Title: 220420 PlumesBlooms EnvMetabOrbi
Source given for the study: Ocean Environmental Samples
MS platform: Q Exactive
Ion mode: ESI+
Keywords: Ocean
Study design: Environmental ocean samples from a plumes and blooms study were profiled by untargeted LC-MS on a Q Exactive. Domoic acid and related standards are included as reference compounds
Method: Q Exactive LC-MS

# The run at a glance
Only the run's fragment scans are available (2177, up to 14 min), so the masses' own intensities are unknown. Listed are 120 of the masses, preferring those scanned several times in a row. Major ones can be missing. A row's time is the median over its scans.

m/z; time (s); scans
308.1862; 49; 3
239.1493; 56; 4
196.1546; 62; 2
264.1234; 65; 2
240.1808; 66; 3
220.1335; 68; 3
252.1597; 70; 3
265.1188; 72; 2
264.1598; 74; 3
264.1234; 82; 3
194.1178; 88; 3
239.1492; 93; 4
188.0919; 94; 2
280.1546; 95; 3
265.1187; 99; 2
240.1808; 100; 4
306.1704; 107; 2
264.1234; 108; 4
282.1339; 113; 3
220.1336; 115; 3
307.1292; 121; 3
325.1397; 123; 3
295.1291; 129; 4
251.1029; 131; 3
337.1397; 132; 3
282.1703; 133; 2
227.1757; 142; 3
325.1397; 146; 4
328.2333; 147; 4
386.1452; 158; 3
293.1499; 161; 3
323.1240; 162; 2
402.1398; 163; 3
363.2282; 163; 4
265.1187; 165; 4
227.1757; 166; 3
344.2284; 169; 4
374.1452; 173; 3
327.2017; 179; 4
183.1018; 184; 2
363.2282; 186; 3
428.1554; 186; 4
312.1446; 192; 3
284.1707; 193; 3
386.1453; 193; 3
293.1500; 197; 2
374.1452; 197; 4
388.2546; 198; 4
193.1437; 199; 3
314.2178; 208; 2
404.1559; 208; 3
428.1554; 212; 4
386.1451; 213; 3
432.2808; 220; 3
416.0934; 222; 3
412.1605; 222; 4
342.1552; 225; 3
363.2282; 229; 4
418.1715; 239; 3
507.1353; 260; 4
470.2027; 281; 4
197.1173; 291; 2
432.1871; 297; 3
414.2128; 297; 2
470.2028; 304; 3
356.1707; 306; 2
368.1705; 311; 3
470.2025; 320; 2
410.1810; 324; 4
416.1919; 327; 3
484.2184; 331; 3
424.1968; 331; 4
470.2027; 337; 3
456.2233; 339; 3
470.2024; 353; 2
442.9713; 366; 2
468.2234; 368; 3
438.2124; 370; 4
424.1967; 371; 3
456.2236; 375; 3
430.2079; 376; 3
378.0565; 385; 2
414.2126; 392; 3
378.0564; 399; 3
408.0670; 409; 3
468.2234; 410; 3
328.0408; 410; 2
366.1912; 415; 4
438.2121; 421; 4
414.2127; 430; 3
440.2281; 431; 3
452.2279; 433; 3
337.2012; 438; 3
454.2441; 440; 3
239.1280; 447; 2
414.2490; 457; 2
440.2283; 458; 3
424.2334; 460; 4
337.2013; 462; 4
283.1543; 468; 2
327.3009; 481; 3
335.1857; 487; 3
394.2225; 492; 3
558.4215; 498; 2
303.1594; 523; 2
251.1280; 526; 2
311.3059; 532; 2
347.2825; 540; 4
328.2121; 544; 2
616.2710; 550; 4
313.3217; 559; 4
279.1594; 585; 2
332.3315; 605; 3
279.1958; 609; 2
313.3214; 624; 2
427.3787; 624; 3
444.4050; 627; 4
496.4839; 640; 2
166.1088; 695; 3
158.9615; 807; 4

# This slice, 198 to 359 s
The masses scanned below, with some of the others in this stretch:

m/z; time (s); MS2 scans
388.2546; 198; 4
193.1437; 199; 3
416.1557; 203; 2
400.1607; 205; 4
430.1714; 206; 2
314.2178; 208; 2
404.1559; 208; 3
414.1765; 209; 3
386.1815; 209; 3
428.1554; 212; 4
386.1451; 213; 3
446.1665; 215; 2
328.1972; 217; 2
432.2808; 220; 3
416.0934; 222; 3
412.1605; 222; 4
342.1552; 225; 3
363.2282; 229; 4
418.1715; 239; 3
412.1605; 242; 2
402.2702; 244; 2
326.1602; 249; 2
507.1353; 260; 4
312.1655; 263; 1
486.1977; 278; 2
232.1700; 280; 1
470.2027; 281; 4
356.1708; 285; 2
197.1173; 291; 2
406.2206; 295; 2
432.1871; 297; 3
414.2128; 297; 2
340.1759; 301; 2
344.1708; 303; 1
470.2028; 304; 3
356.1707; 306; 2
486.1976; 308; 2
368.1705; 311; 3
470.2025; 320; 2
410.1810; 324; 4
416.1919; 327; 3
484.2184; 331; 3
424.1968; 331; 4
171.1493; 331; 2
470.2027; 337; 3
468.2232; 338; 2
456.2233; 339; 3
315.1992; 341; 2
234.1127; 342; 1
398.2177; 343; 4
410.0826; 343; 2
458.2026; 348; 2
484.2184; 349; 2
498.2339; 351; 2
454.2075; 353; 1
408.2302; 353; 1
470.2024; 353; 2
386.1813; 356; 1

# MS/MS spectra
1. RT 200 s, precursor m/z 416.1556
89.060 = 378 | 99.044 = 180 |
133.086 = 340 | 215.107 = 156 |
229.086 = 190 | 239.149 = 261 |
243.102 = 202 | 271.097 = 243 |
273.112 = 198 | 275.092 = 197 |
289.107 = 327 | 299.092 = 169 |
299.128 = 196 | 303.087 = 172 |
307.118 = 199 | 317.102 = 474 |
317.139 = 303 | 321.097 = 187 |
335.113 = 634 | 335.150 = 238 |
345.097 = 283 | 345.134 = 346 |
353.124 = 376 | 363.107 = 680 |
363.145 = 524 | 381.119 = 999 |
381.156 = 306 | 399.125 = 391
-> Ion C18H26NO10+, likely [M+NH4]+ of C18H22O10; structure open.
Assigned peaks: 381.119: C18H21O9+ loss of H2O + NH3; 363.107: C18H19O8+ loss of 2 H2O + NH3; 353.124: C17H21O8+ loss of CH5NO2; 345.097: C18H17O7+; 335.113: C17H19O7+; 321.097: C16H17O7+; 317.102: C17H17O6+; 307.118: C16H19O6+ loss of C2H7NO4; 303.087: C16H15O6+; 299.092: C17H15O5+; 289.107: C16H17O5+; 275.092: C15H15O5+; 273.112: C16H17O4+; 271.097: C16H15O4+; 243.102: C15H15O3+; 215.107: C14H15O2+; 133.086: C6H13O3+; 99.044: C5H7O2+; 89.060: C4H9O2+

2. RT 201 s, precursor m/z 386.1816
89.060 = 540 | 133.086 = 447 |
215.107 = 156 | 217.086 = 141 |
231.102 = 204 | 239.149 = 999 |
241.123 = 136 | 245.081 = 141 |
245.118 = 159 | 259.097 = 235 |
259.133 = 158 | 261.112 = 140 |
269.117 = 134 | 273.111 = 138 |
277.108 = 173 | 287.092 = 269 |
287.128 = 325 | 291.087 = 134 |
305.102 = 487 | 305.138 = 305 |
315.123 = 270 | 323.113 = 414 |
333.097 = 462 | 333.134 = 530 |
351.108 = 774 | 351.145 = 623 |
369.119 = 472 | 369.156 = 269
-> Ion C18H28NO8+, likely [M+NH4]+ of C18H24O8; structure open.
Assigned peaks: 351.145: C18H23O7+ loss of H2O + NH3; 333.134: C18H21O6+ loss of 2 H2O + NH3; 323.113: C16H19O7+; 315.123: C18H19O5+; 305.138: C17H21O5+; 305.102: C16H17O6+; 291.087: C15H15O6+; 287.128: C17H19O4+; 287.092: C16H15O5+; 277.108: C15H17O5+; 269.117: C17H17O3+; 261.112: C15H17O4+; 259.133: C16H19O3+; 259.097: C15H15O4+; 245.118: C15H17O3+; 241.123: C16H17O2+; 239.149: C10H23O6+ loss of C8H5NO2; 133.086: C6H13O3+; 89.060: C4H9O2+

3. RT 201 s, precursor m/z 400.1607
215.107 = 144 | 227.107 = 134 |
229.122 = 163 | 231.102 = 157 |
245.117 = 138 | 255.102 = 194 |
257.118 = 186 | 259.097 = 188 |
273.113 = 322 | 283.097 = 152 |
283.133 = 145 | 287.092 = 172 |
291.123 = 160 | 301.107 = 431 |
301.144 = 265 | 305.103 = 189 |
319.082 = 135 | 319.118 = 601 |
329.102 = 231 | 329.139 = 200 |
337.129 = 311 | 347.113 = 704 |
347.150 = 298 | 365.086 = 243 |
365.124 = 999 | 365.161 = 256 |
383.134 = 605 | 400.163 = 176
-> Composition C18H26NO9+; not identified further.
Assigned peaks: 400.163: C18H26NO9+ (precursor); 383.134: C18H23O9+ loss of NH3; 365.124: C18H21O8+ loss of H2O + NH3; 347.113: C18H19O7+ loss of 2 H2O + NH3; 337.129: C17H21O7+ loss of CH5NO2; 329.102: C18H17O6+; 319.118: C17H19O6+; 319.082: C16H15O7+; 305.103: C16H17O6+; 301.107: C17H17O5+; 291.123: C16H19O5+ loss of C2H7NO4; 287.092: C16H15O5+; 283.097: C17H15O4+; 273.113: C16H17O4+; 259.097: C15H15O4+; 257.118: C16H17O3+; 255.102: C16H15O3+; 245.117: C15H17O3+ loss of C3H9NO6; 231.102: C14H15O3+ loss of C4H11NO6; 229.122: C15H17O2+ loss of C3H9NO7; 227.107: C15H15O2+; 215.107: C14H15O2+ loss of C4H11NO7

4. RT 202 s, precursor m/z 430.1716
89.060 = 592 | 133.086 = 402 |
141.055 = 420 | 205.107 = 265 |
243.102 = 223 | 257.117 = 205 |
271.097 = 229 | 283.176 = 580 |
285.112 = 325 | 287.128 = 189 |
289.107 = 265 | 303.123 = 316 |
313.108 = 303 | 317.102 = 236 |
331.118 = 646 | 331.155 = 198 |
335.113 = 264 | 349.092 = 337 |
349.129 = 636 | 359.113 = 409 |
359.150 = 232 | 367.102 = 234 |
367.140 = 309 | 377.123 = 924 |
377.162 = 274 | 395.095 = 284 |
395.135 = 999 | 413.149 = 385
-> Ion C19H28NO10+, likely [M+NH4]+ of C19H24O10; structure open.
Assigned peaks: 395.135: C19H23O9+ loss of H2O + NH3; 377.123: C19H21O8+ loss of 2 H2O + NH3; 367.140: C18H23O8+ loss of CH5NO2; 367.102: C17H19O9+; 359.113: C19H19O7+; 349.129: C18H21O7+; 349.092: C17H17O8+; 335.113: C17H19O7+; 331.118: C18H19O6+; 317.102: C17H17O6+; 313.108: C18H17O5+; 303.123: C17H19O5+; 289.107: C16H17O5+; 287.128: C17H19O4+; 285.112: C17H17O4+; 271.097: C16H15O4+; 257.117: C16H17O3+; 205.107: C9H17O5+; 141.055: C7H9O3+; 133.086: C6H13O3+; 89.060: C4H9O2+

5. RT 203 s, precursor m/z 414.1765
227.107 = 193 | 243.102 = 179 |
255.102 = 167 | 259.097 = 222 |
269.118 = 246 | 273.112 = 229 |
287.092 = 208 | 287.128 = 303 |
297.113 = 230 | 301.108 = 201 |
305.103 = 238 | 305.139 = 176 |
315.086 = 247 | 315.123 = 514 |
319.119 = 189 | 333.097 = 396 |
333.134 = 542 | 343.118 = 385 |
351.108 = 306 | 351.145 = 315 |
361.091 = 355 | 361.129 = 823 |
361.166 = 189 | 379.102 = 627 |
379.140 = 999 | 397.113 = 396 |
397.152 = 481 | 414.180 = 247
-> Ion C19H28NO9+, likely [M+NH4]+ of C19H24O9; structure open.
Assigned peaks: 414.180: C19H28NO9+ (precursor); 379.140: C19H23O8+ loss of H2O + NH3; 361.129: C19H21O7+ loss of 2 H2O + NH3; 351.145: C18H23O7+ loss of CH5NO2; 351.108: C17H19O8+; 343.118: C19H19O6+; 333.134: C18H21O6+; 333.097: C17H17O7+; 319.119: C17H19O6+; 315.123: C18H19O5+; 315.086: C17H15O6+; 305.139: C17H21O5+ loss of C2H7NO4; 305.103: C16H17O6+; 301.108: C17H17O5+; 297.113: C18H17O4+; 287.128: C17H19O4+; 287.092: C16H15O5+; 273.112: C16H17O4+; 269.118: C17H17O3+; 255.102: C16H15O3+; 227.107: C15H15O2+

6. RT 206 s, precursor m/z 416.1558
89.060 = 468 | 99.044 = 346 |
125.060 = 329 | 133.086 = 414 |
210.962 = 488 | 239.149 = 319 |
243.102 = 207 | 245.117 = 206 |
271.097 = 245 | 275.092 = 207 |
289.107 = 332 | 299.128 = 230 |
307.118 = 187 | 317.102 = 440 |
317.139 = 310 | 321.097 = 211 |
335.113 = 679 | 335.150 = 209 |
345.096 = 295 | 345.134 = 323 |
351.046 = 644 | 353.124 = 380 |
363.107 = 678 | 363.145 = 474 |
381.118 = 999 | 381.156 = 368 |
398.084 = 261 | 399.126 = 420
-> Ion C18H26NO10+, likely [M+NH4]+ of C18H22O10; structure open.
Assigned peaks: 381.118: C18H21O9+ loss of H2O + NH3; 363.107: C18H19O8+ loss of 2 H2O + NH3; 353.124: C17H21O8+ loss of CH5NO2; 345.096: C18H17O7+; 335.113: C17H19O7+; 321.097: C16H17O7+; 317.102: C17H17O6+; 307.118: C16H19O6+ loss of C2H7NO4; 289.107: C16H17O5+; 275.092: C15H15O5+; 271.097: C16H15O4+; 245.117: C15H17O3+ loss of C3H9NO7; 243.102: C15H15O3+; 133.086: C6H13O3+; 125.060: C7H9O2+; 99.044: C5H7O2+; 89.060: C4H9O2+

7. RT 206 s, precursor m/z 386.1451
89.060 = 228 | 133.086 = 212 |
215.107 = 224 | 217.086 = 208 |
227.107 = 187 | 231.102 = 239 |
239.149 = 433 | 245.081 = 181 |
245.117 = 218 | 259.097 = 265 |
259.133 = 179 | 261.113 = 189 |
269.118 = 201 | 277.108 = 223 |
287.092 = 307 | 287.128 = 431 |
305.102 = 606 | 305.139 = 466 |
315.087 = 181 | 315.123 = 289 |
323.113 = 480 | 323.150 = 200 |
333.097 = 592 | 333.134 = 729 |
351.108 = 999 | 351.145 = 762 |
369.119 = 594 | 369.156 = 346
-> Ion C17H24NO9+, likely [M+NH4]+ of C17H20O9; structure open.
Assigned peaks: 369.119: C17H21O9+ loss of NH3; 351.108: C17H19O8+ loss of H2O + NH3; 333.097: C17H17O7+ loss of 2 H2O + NH3; 323.113: C16H19O7+ loss of CH5NO2; 315.087: C17H15O6+; 305.102: C16H17O6+; 287.092: C16H15O5+; 277.108: C15H17O5+ loss of C2H7NO4; 261.113: C15H17O4+ loss of C2H7NO5; 259.133: C16H19O3+ loss of CH5NO6; 259.097: C15H15O4+; 245.117: C15H17O3+ loss of C2H7NO6; 245.081: C14H13O4+; 231.102: C14H15O3+ loss of C3H9NO6; 227.107: C15H15O2+; 217.086: C13H13O3+ loss of C4H11NO6; 215.107: C14H15O2+ loss of C3H9NO7; 133.086: C6H13O3+; 89.060: C4H9O2+

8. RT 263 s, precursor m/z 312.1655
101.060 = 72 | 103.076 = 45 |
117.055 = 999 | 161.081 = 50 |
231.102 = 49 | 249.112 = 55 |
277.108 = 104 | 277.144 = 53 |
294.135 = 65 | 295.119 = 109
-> Tentatively COC(=O)COCCOCCOCCOCC(=O)OC or a related isomer (C12H22O8, [M+NH4]+).
Ranked candidates for C12H22O8 [M+NH4]+: COC(=O)COCCOCCOCCOCC(=O)OC, p=0.17; O=C(O)CCOCCOCCOCCOCCC(=O)O, p=0.06; none of these, p=0.77
Assigned peaks: 161.081: C7H13O4+ loss of C5H13NO4; 117.055: C5H9O3+ loss of C7H17NO5; 103.076: C5H11O2+; 101.060: C5H9O2+

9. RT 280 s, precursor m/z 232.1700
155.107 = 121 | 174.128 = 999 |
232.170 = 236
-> Ion C15H22NO+, likely [M+H]+ of C15H21NO; structure open.
Assigned peaks: 232.170: C15H22NO+ (precursor); 174.128: C12H16N+ loss of C3H6O

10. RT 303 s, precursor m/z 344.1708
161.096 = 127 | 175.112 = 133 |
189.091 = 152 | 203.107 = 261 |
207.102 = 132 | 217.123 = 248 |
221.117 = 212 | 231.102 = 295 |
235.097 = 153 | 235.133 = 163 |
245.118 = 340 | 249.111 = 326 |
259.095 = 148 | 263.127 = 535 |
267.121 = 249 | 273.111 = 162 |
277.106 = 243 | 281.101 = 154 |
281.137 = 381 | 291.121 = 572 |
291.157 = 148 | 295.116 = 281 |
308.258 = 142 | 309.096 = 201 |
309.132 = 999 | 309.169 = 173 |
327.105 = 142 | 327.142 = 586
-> Composition C16H26NO7+; not identified further. A better scan would help confirm this.

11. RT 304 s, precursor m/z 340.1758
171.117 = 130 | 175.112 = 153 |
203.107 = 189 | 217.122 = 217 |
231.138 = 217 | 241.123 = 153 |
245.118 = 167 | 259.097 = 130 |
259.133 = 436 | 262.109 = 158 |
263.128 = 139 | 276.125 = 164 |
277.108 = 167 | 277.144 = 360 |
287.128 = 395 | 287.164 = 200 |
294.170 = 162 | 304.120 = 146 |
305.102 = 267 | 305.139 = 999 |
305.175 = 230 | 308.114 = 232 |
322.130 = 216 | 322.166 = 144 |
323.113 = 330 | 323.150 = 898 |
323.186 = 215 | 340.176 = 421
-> Ion C17H26NO6+, likely [M+NH4]+ of C17H22O6; structure open.
Assigned peaks: 340.176: C17H26NO6+ (precursor); 323.150: C17H23O6+ loss of NH3; 322.166: C17H24NO5+ loss of H2O; 305.139: C17H21O5+ loss of H2O + NH3; 294.170: C16H24NO4+ loss of CH2O2; 287.128: C17H19O4+ loss of 2 H2O + NH3; 277.144: C16H21O4+ loss of CH5NO2; 277.108: C15H17O5+; 263.128: C15H19O4+ loss of C2H7NO2; 262.109: C14H16NO4+; 259.133: C16H19O3+; 259.097: C15H15O4+; 245.118: C15H17O3+; 241.123: C16H17O2+; 231.138: C15H19O2+ loss of C2H7NO4; 217.122: C14H17O2+ loss of C3H9NO4; 203.107: C13H15O2+ loss of C4H11NO4; 175.112: C12H15O+ loss of C5H11NO5; 171.117: C13H15+ loss of C4H11NO6

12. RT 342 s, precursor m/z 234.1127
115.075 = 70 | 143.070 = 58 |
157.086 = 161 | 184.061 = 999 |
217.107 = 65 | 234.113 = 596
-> Low-mass fragments fit 115.075 C6H11O2+. Formula: undetermined. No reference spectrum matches.

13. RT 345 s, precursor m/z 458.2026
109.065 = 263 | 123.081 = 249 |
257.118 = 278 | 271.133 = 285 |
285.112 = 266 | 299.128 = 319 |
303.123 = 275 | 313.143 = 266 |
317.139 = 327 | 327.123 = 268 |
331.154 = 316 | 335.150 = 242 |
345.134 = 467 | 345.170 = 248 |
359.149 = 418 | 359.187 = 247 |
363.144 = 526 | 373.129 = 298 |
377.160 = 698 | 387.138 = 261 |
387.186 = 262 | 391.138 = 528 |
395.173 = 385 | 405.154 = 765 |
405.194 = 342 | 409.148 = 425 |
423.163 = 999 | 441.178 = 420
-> Ion C21H32NO10+, likely [M+NH4]+ of C21H28O10; structure open.
Assigned peaks: 405.154: C21H25O8+ loss of 2 H2O + NH3; 377.160: C20H25O7+; 373.129: C20H21O7+; 363.144: C19H23O7+; 359.149: C20H23O6+; 345.170: C20H25O5+; 345.134: C19H21O6+; 335.150: C18H23O6+ loss of C3H9NO4; 331.154: C19H23O5+; 327.123: C19H19O5+; 317.139: C18H21O5+; 313.143: C19H21O4+; 299.128: C18H19O4+; 123.081: C8H11O+; 109.065: C7H9O+

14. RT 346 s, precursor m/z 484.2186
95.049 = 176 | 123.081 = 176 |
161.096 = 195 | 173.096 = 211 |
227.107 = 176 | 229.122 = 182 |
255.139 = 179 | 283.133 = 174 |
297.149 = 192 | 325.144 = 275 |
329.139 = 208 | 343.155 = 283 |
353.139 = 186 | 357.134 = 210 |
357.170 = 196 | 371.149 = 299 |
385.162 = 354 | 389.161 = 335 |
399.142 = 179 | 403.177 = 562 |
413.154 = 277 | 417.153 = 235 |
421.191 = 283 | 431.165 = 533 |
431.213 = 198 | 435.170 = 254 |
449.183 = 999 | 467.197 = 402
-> Ion C23H34NO10+, likely [M+NH4]+ of C23H30O10; structure open.

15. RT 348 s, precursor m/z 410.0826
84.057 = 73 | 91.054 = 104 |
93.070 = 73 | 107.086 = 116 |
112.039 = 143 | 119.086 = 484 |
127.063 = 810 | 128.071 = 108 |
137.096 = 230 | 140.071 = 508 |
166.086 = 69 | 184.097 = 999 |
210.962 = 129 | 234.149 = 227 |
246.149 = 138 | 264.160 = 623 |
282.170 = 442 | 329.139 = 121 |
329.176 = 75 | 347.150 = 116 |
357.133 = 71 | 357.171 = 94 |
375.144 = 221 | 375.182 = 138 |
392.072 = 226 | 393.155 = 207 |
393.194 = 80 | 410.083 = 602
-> Mass differences fit H2O to 392.072. Low-mass fragments fit 166.086 C9H12NO2+, 140.071 C7H10NO2+, 137.096 C9H13O+, 128.071 C6H10NO2+, 119.086 C9H11+, 112.039 C5H6NO2+, 107.086 C8H11+, 93.070 C7H9+, 91.054 C7H7+. Formula: undetermined. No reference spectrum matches.

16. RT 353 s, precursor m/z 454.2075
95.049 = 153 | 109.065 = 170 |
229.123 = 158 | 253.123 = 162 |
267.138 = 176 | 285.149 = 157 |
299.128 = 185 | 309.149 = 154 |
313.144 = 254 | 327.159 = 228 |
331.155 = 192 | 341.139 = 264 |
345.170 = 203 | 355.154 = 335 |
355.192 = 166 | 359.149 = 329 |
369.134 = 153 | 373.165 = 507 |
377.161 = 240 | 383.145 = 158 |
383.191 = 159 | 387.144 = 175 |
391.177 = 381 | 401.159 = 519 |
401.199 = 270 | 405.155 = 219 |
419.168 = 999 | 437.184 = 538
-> Ion C22H32NO9+, likely [M+NH4]+ of C22H28O9; structure open. Class: Prenol lipids.
Assigned peaks: 405.155: C21H25O8+; 401.159: C22H25O7+ loss of 2 H2O + NH3; 387.144: C21H23O7+; 377.161: C20H25O7+ loss of C2H7NO2; 373.165: C21H25O6+; 369.134: C21H21O6+; 359.149: C20H23O6+; 355.154: C21H23O5+; 345.170: C20H25O5+ loss of C2H7NO4; 341.139: C20H21O5+; 331.155: C19H23O5+ loss of C3H9NO4; 327.159: C20H23O4+; 313.144: C19H21O4+; 309.149: C20H21O3+; 285.149: C18H21O3+ loss of C4H11NO6; 229.123: C15H17O2+; 109.065: C7H9O+; 95.049: C6H7O+

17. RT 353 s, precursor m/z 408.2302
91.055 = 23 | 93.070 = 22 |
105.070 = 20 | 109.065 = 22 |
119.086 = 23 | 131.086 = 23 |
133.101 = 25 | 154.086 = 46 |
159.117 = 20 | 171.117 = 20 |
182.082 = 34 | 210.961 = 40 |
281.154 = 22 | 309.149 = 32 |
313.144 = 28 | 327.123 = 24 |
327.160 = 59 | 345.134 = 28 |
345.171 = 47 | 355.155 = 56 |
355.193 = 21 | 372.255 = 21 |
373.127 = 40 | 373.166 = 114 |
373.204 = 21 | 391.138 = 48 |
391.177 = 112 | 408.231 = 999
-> Mass differences fit HCl to 372.255. Low-mass fragments fit 171.117 C13H15+, 159.117 C12H15+, 154.086 C8H12NO2+, 133.101 C10H13+, 131.086 C10H11+, 119.086 C9H11+, 109.065 C7H9O+, 105.070 C8H9+, 93.070 C7H9+, 91.055 C7H7+. Formula: undetermined. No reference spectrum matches.

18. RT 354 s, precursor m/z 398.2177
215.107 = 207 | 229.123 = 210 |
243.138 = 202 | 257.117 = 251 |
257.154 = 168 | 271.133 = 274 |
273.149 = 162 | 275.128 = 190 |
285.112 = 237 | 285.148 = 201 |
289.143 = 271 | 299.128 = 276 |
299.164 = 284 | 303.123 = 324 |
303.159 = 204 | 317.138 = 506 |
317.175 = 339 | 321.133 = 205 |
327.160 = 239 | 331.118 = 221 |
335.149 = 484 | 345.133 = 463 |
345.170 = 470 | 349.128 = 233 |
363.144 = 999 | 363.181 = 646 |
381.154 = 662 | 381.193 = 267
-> Ion C20H32NO7+, likely [M+NH4]+ of C20H28O7; structure open.
Assigned peaks: 363.181: C20H27O6+ loss of H2O + NH3; 345.170: C20H25O5+ loss of 2 H2O + NH3; 335.149: C18H23O6+; 327.160: C20H23O4+; 321.133: C17H21O6+; 317.175: C19H25O4+; 317.138: C18H21O5+; 303.159: C18H23O4+; 303.123: C17H19O5+; 299.164: C19H23O3+; 299.128: C18H19O4+; 289.143: C17H21O4+; 285.148: C18H21O3+; 285.112: C17H17O4+; 273.149: C17H21O3+; 271.133: C17H19O3+; 257.154: C17H21O2+; 215.107: C14H15O2+

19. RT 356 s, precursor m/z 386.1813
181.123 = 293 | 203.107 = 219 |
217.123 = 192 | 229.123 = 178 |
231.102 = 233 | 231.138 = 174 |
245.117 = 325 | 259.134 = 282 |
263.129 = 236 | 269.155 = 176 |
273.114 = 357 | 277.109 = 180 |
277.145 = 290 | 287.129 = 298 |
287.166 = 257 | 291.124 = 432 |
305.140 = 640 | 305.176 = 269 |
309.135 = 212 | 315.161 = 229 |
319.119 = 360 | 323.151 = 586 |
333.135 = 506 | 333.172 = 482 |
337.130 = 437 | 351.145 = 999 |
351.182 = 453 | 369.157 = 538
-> Ion C18H28NO8+, likely [M+NH4]+ of C18H24O8; structure open.

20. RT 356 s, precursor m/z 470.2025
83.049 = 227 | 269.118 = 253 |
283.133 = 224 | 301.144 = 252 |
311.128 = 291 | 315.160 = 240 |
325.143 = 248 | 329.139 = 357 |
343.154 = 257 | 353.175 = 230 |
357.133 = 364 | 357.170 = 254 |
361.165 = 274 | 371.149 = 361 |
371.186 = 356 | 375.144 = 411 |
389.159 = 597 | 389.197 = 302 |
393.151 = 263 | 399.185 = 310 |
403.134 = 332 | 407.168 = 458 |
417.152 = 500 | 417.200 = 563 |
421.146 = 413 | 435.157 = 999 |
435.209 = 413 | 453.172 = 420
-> Composition C22H32NO10+; not identified further.
Assigned peaks: 417.200: C19H31NO9+•; 389.159: C21H25O7+; 375.144: C20H23O7+; 371.149: C21H23O6+; 361.165: C20H25O6+ loss of C2H7NO4; 357.170: C21H25O5+; 357.133: C20H21O6+; 343.154: C20H23O5+; 329.139: C19H21O5+; 325.143: C20H21O4+; 315.160: C19H23O4+ loss of C3H9NO6; 311.128: C19H19O4+; 301.144: C18H21O4+ loss of C4H11NO6; 83.049: C5H7O+

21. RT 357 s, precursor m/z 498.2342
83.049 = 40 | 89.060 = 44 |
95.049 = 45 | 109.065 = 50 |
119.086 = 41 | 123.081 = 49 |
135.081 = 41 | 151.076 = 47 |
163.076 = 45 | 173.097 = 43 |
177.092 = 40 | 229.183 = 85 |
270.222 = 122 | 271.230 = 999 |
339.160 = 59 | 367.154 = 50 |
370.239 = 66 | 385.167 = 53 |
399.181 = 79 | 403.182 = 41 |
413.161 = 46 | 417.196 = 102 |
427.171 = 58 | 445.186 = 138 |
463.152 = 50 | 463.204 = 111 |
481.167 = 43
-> Composition C24H36NO10+; not identified further. A better scan would help confirm this.
Assigned peaks: 445.186: C24H29O8+ loss of 2 H2O + NH3; 413.161: C23H25O7+; 399.181: C23H27O6+; 367.154: C22H23O5+; 339.160: C21H23O4+; 271.230: C19H29N+•; 270.222: C19H28N+; 177.092: C11H13O2+; 173.097: C12H13O+; 163.076: C10H11O2+; 151.076: C9H11O2+; 135.081: C9H11O+; 123.081: C8H11O+; 119.086: C9H11+; 109.065: C7H9O+; 95.049: C6H7O+; 89.060: C4H9O2+; 83.049: C5H7O+

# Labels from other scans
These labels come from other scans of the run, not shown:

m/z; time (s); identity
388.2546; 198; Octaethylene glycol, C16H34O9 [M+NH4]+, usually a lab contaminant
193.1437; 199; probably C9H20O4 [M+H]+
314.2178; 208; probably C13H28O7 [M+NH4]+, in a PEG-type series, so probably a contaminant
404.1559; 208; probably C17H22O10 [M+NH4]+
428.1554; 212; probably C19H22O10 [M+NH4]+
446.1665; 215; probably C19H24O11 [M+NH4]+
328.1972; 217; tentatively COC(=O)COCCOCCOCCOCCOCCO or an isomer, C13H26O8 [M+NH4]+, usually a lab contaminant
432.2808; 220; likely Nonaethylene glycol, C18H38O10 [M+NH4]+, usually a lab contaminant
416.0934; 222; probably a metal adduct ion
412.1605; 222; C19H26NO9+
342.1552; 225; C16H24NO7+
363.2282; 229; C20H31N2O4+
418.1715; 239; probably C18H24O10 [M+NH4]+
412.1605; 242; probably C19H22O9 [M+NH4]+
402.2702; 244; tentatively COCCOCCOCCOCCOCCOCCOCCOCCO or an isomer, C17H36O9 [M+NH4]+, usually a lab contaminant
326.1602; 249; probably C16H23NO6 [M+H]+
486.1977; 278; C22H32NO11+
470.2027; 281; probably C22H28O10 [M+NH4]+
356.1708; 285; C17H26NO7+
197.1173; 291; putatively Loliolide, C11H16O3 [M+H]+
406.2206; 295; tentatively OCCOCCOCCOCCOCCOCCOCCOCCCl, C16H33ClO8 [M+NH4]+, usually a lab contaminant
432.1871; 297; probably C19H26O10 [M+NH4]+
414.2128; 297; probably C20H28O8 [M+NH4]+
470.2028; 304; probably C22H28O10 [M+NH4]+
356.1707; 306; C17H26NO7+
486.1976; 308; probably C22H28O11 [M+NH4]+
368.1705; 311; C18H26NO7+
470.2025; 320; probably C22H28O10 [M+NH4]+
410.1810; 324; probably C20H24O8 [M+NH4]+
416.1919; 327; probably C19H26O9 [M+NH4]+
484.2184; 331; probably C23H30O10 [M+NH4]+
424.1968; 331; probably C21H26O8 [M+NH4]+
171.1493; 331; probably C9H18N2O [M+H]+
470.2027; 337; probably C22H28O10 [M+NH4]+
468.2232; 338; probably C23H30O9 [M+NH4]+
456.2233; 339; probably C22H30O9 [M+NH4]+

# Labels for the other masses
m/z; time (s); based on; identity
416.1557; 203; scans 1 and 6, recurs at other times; probably C18H22O10 [M+NH4]+ (perhaps background, or a peak's tail)
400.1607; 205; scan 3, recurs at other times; C18H26NO9+ (perhaps background, or a peak's tail)
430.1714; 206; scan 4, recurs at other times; probably C19H24O10 [M+NH4]+ (perhaps background, or a peak's tail)
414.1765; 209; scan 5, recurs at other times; probably C19H24O9 [M+NH4]+ (perhaps background, or a peak's tail)
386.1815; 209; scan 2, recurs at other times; probably C18H24O8 [M+NH4]+ (perhaps background, or a peak's tail)
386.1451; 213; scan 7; probably C17H20O9 [M+NH4]+
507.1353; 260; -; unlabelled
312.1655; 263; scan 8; tentatively COC(=O)COCCOCCOCCOCC(=O)OC or an isomer, C12H22O8 [M+NH4]+, usually a lab contaminant
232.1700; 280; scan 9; probably C15H21NO [M+H]+
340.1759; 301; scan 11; probably C17H22O6 [M+NH4]+
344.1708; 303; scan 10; probably C16H26NO7+
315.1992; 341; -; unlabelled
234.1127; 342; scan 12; unlabelled
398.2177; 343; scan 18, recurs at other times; probably C20H28O7 [M+NH4]+ (perhaps background, or a peak's tail)
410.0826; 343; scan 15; unlabelled
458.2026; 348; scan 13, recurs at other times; probably C21H28O10 [M+NH4]+ (perhaps background, or a peak's tail)
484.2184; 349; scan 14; probably C23H30O10 [M+NH4]+
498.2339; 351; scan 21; probably C24H36NO10+
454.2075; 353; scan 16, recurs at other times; probably C22H28O9 [M+NH4]+ (perhaps background, or a peak's tail)
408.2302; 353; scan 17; unlabelled
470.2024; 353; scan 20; C22H32NO10+
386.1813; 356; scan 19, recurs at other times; probably C18H24O8 [M+NH4]+ (perhaps background, or a peak's tail)